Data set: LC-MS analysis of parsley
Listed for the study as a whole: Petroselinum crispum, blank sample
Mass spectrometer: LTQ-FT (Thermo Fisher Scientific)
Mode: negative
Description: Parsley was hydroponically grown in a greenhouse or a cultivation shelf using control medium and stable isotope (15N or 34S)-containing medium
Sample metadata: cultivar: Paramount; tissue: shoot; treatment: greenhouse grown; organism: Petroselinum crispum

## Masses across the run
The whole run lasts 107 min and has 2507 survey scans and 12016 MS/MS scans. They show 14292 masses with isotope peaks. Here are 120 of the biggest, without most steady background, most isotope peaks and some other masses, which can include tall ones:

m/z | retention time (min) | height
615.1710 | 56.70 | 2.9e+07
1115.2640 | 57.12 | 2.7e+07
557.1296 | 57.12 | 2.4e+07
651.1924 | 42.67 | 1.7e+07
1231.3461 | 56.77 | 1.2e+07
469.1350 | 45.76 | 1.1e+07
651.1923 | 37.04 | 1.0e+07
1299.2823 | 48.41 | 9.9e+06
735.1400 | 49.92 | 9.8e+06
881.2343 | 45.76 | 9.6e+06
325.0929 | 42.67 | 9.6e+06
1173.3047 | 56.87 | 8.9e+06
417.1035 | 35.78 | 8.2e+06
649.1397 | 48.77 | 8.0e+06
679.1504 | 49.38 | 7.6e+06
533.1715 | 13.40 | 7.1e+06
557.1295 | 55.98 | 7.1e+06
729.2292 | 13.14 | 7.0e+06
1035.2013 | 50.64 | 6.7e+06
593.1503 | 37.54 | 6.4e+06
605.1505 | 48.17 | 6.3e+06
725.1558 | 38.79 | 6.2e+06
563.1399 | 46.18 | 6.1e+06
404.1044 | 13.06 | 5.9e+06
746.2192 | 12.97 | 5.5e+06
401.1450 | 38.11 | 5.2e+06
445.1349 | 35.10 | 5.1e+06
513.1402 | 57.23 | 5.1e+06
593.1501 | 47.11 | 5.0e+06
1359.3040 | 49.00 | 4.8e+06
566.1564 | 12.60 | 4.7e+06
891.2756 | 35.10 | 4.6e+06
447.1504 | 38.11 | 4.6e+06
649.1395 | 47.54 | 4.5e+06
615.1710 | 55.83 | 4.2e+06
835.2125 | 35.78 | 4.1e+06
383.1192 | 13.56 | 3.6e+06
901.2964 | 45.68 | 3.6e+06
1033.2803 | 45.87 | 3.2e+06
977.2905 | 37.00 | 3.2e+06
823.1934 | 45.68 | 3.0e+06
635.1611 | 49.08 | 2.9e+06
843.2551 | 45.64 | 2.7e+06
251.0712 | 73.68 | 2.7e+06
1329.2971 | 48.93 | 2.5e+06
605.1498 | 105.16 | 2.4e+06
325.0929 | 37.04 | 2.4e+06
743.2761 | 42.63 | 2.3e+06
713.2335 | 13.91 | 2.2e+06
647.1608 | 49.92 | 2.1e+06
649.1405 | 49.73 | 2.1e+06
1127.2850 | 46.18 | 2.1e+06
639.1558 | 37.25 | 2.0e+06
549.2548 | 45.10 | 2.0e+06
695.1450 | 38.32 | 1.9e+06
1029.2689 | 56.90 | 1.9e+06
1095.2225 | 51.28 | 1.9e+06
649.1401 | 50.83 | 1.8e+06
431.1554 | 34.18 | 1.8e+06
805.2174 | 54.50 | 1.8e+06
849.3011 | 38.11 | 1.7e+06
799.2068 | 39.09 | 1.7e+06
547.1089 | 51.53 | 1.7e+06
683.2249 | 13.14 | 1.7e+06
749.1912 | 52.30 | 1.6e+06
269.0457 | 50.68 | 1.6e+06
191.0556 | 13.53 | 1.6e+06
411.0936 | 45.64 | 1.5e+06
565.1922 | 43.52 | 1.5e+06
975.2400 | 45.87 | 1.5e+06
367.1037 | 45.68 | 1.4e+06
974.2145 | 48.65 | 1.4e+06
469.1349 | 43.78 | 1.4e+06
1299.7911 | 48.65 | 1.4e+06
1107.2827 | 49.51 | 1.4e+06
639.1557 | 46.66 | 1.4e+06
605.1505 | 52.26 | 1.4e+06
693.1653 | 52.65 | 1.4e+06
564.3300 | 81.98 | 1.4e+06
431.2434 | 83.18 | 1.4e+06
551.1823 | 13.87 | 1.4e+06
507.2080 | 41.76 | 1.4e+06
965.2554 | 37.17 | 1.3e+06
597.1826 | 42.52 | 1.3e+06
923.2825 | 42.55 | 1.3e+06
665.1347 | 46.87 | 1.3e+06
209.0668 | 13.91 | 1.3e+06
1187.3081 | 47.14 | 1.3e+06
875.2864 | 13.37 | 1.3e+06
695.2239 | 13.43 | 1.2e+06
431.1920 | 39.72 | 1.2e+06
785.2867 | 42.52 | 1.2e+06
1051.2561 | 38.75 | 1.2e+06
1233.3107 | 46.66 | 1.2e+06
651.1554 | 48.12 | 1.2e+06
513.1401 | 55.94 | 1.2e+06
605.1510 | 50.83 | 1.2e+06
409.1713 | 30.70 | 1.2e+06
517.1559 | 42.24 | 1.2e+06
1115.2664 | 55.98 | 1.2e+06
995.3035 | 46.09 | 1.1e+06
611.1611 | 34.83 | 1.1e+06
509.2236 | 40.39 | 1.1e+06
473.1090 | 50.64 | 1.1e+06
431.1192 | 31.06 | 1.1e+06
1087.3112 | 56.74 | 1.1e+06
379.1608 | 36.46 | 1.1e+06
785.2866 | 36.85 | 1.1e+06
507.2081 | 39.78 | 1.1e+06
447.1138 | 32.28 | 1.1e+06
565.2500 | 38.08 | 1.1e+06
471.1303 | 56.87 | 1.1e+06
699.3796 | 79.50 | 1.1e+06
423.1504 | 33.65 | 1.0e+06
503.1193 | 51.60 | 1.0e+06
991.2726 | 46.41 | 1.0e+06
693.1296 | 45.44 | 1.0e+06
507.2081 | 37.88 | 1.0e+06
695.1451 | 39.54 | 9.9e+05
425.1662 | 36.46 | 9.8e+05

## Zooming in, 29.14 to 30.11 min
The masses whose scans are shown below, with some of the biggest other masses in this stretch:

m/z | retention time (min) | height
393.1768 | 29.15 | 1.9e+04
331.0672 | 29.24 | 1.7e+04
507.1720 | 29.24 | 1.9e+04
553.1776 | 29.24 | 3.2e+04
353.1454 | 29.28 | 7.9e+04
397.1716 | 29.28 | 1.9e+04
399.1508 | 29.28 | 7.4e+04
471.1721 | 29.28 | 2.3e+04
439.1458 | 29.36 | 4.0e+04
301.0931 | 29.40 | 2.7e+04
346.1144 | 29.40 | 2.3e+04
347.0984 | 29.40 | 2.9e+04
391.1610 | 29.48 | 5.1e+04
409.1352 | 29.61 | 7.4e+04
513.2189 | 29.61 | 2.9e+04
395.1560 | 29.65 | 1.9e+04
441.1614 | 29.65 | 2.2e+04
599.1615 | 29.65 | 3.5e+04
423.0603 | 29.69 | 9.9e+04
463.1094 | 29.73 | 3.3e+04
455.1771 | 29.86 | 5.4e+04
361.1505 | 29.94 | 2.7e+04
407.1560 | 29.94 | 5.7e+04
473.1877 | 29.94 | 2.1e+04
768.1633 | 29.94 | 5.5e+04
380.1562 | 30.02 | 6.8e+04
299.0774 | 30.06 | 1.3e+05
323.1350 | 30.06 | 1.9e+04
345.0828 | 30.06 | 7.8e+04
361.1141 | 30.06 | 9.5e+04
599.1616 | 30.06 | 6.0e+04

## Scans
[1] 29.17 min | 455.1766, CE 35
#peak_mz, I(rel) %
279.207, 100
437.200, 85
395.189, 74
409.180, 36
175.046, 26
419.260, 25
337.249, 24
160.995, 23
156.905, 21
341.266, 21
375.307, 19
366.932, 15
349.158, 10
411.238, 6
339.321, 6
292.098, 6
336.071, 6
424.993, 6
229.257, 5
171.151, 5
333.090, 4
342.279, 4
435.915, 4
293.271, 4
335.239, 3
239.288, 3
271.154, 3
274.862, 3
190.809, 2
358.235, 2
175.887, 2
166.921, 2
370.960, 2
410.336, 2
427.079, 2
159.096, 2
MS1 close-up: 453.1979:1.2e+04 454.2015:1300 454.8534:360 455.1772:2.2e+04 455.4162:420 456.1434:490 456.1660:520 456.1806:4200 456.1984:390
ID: Ion formula probably C18H31O13-. Another ion of the same compound would help confirm this. Much of the strong signal is not assigned to this ion.

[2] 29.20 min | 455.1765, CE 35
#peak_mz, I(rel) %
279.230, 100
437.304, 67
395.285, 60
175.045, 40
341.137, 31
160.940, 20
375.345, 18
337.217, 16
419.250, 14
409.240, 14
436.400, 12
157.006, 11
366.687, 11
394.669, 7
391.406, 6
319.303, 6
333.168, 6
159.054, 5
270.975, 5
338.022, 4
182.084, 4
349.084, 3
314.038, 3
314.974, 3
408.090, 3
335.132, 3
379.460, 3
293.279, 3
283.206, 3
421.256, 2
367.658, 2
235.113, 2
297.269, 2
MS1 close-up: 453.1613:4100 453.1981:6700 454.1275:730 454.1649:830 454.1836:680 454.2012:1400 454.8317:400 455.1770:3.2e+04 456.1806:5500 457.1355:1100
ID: Ion formula probably C18H31O13-. Another ion of the same compound would help confirm this. Much of the strong signal is not assigned to this ion.

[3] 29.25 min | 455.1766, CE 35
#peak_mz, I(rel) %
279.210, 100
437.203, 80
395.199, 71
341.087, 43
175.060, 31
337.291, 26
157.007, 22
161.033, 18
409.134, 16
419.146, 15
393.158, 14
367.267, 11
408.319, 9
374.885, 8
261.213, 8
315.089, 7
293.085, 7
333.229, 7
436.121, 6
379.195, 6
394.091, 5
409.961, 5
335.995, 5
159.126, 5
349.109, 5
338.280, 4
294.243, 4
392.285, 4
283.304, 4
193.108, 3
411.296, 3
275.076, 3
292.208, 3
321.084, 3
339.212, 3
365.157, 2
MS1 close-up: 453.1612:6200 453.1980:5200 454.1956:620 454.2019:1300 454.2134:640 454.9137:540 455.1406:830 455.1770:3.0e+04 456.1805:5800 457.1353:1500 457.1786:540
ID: Ion formula probably C18H31O13-. Another ion of the same compound would help confirm this. Much of the strong signal is not assigned to this ion.

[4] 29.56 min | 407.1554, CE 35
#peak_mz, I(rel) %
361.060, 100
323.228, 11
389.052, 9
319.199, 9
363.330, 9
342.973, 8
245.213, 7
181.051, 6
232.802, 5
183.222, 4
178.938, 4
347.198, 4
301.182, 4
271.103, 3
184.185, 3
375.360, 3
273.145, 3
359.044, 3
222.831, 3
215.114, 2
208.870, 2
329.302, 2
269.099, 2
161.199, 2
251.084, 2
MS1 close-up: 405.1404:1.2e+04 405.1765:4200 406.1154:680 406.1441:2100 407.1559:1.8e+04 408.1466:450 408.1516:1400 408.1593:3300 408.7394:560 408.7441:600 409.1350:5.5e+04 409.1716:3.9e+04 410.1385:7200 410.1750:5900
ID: Ion formula probably C17H27O11-. Much of the strong signal is not assigned to this ion.

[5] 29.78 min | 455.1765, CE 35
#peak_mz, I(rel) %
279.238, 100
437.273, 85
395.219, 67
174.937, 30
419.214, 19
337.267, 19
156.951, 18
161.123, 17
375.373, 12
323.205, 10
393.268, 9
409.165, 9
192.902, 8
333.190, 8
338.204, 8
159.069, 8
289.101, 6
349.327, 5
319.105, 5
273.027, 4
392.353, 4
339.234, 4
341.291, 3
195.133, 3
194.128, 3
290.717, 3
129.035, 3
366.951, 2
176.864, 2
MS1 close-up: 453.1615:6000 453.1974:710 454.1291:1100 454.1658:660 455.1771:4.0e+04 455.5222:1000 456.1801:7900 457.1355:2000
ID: Ion formula probably C18H31O13-. Much of the strong signal is not assigned to this ion.

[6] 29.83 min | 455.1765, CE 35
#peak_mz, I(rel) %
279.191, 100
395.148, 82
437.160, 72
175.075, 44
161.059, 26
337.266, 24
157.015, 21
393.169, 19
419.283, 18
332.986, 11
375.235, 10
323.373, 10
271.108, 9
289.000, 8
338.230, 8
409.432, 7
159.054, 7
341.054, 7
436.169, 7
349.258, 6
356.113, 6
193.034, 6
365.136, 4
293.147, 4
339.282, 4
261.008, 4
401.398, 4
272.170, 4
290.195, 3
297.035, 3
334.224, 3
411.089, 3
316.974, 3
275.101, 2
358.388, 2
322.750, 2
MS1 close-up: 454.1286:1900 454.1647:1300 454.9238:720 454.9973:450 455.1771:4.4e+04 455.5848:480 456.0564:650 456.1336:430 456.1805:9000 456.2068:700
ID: Ion formula probably C18H31O13-. Much of the strong signal is not assigned to this ion.

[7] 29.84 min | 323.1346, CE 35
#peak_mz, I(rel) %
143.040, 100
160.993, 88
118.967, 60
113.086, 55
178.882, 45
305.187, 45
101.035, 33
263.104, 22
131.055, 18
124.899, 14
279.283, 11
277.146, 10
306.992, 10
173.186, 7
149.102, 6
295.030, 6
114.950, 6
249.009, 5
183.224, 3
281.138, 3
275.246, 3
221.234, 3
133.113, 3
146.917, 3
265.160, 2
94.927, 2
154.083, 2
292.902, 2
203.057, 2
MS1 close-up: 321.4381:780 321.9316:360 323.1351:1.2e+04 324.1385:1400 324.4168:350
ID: Ion formula probably C13H23O9-. Much of the strong signal is not assigned to this ion.

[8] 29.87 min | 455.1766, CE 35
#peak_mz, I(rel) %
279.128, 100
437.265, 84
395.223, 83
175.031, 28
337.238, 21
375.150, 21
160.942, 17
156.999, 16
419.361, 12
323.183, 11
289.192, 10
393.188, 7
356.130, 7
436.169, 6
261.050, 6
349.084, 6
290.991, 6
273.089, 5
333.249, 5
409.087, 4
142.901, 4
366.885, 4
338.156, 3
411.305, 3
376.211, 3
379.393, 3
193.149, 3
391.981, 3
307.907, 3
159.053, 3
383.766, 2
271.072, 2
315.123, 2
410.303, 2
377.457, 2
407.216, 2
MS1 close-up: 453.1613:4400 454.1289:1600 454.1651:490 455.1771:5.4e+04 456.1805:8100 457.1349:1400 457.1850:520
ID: Ion formula probably C18H31O13-. This scan alone may not settle the call. Much of the strong signal is not assigned to this ion.

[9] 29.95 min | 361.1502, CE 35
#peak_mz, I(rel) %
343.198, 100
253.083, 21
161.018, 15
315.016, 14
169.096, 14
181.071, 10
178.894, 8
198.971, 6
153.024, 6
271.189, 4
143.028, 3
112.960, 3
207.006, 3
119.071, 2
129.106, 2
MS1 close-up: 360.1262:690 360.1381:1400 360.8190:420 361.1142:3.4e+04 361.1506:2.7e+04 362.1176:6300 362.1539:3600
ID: Ion formula probably C16H25O9-. Another ion of the same compound would help confirm this. Much of the strong signal is not assigned to this ion. The spectrum may be mixed.

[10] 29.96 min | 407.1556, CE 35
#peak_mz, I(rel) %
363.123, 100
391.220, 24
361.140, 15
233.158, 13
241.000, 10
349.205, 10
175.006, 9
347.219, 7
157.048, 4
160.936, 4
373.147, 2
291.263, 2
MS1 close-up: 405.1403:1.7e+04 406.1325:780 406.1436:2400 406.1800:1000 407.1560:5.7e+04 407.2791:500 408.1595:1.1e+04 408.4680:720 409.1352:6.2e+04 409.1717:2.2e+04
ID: Ion formula probably C17H27O11-. This scan alone may not settle the call. Much of the strong signal is not assigned to this ion.

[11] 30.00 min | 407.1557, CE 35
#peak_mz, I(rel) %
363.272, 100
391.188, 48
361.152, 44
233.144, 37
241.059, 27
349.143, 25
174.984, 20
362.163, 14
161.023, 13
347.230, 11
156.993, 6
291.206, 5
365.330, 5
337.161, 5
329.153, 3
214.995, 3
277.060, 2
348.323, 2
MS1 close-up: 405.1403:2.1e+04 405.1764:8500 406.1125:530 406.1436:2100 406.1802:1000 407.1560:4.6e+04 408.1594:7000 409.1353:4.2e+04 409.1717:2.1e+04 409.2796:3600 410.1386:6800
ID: Ion formula probably C17H27O11-. Much of the strong signal is not assigned to this ion.

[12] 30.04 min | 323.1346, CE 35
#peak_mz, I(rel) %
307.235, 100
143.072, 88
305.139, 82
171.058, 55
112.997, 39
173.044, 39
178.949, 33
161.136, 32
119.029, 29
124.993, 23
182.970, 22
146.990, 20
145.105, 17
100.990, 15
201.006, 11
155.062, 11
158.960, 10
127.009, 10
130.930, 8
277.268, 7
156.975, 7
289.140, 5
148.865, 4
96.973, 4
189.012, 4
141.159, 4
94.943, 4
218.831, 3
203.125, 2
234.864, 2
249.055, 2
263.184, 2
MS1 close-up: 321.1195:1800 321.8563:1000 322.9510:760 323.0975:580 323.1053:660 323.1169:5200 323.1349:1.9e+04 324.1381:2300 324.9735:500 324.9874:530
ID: Ion formula probably C13H23O9-. Much of the strong signal is not assigned to this ion.

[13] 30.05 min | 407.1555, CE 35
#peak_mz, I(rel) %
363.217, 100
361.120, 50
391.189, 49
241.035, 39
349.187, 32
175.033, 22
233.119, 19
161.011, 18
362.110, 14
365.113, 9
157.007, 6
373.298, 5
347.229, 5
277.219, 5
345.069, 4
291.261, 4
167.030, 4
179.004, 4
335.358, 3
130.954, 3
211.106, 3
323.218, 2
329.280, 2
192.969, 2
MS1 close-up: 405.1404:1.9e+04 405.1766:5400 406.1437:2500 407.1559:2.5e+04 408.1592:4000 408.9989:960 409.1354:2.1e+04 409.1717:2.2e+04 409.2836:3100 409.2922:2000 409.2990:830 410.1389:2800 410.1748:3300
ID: Ion formula probably C17H27O11-. This scan alone may not settle the call. Much of the strong signal is not assigned to this ion.

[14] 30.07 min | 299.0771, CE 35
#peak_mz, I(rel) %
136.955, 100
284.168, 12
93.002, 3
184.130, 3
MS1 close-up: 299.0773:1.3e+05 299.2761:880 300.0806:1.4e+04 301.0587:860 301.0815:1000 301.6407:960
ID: Ion formula probably C13H15O8-. This scan alone may not settle the call. Much of the strong signal is not assigned to this ion.

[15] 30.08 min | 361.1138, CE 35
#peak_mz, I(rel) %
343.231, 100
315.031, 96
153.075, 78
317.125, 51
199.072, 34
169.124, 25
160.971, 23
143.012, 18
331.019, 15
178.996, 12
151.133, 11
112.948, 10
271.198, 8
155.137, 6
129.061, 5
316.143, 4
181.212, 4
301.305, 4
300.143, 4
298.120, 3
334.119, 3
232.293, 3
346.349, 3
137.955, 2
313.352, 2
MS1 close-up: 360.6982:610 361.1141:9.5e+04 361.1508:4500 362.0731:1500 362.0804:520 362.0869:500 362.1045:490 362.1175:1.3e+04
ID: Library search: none. No formula scored well. Neutral losses: CO2 to 317.125.

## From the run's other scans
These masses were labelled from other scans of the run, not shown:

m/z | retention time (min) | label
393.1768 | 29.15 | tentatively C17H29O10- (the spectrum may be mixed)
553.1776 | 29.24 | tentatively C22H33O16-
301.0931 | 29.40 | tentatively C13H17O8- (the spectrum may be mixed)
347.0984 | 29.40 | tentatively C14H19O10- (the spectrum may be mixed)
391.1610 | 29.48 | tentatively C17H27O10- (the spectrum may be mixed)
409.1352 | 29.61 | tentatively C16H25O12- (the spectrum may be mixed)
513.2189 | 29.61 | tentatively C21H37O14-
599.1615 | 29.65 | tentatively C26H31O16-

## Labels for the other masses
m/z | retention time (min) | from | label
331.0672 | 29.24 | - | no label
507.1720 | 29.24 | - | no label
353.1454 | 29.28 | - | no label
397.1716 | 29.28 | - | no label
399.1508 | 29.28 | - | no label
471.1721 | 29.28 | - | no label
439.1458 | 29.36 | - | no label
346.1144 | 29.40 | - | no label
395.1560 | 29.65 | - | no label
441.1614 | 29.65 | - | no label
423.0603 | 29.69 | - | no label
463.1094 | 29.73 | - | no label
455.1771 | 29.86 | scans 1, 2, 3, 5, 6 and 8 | tentatively C18H31O13- (the spectrum may be mixed)
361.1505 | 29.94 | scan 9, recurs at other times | tentatively C16H25O9- (the spectrum may be mixed) (perhaps background, or a peak's tail)
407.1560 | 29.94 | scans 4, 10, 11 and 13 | tentatively C17H27O11- (the spectrum may be mixed)
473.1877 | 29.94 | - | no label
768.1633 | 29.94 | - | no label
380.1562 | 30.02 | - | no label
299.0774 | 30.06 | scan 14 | tentatively C13H15O8- (the spectrum may be mixed), which with 345.0828 and 599.1616 fits [M-H]- of C13H16O8
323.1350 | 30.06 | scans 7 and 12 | tentatively C13H23O9- (the spectrum may be mixed)
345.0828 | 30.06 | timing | probably [M+HCOO]- of the molecule that gives 299.0774 (tentatively C13H16O8)
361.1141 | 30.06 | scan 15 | no label
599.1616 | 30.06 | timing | probably [2M-H]- of the molecule that gives 299.0774 (tentatively C13H16O8)

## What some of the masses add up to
- At 30.06 min, 3 masses probably come from one molecule, C13H16O8: 299.0774 [M-H]-, 345.0828 [M+HCOO]- and 599.1616 [2M-H]-.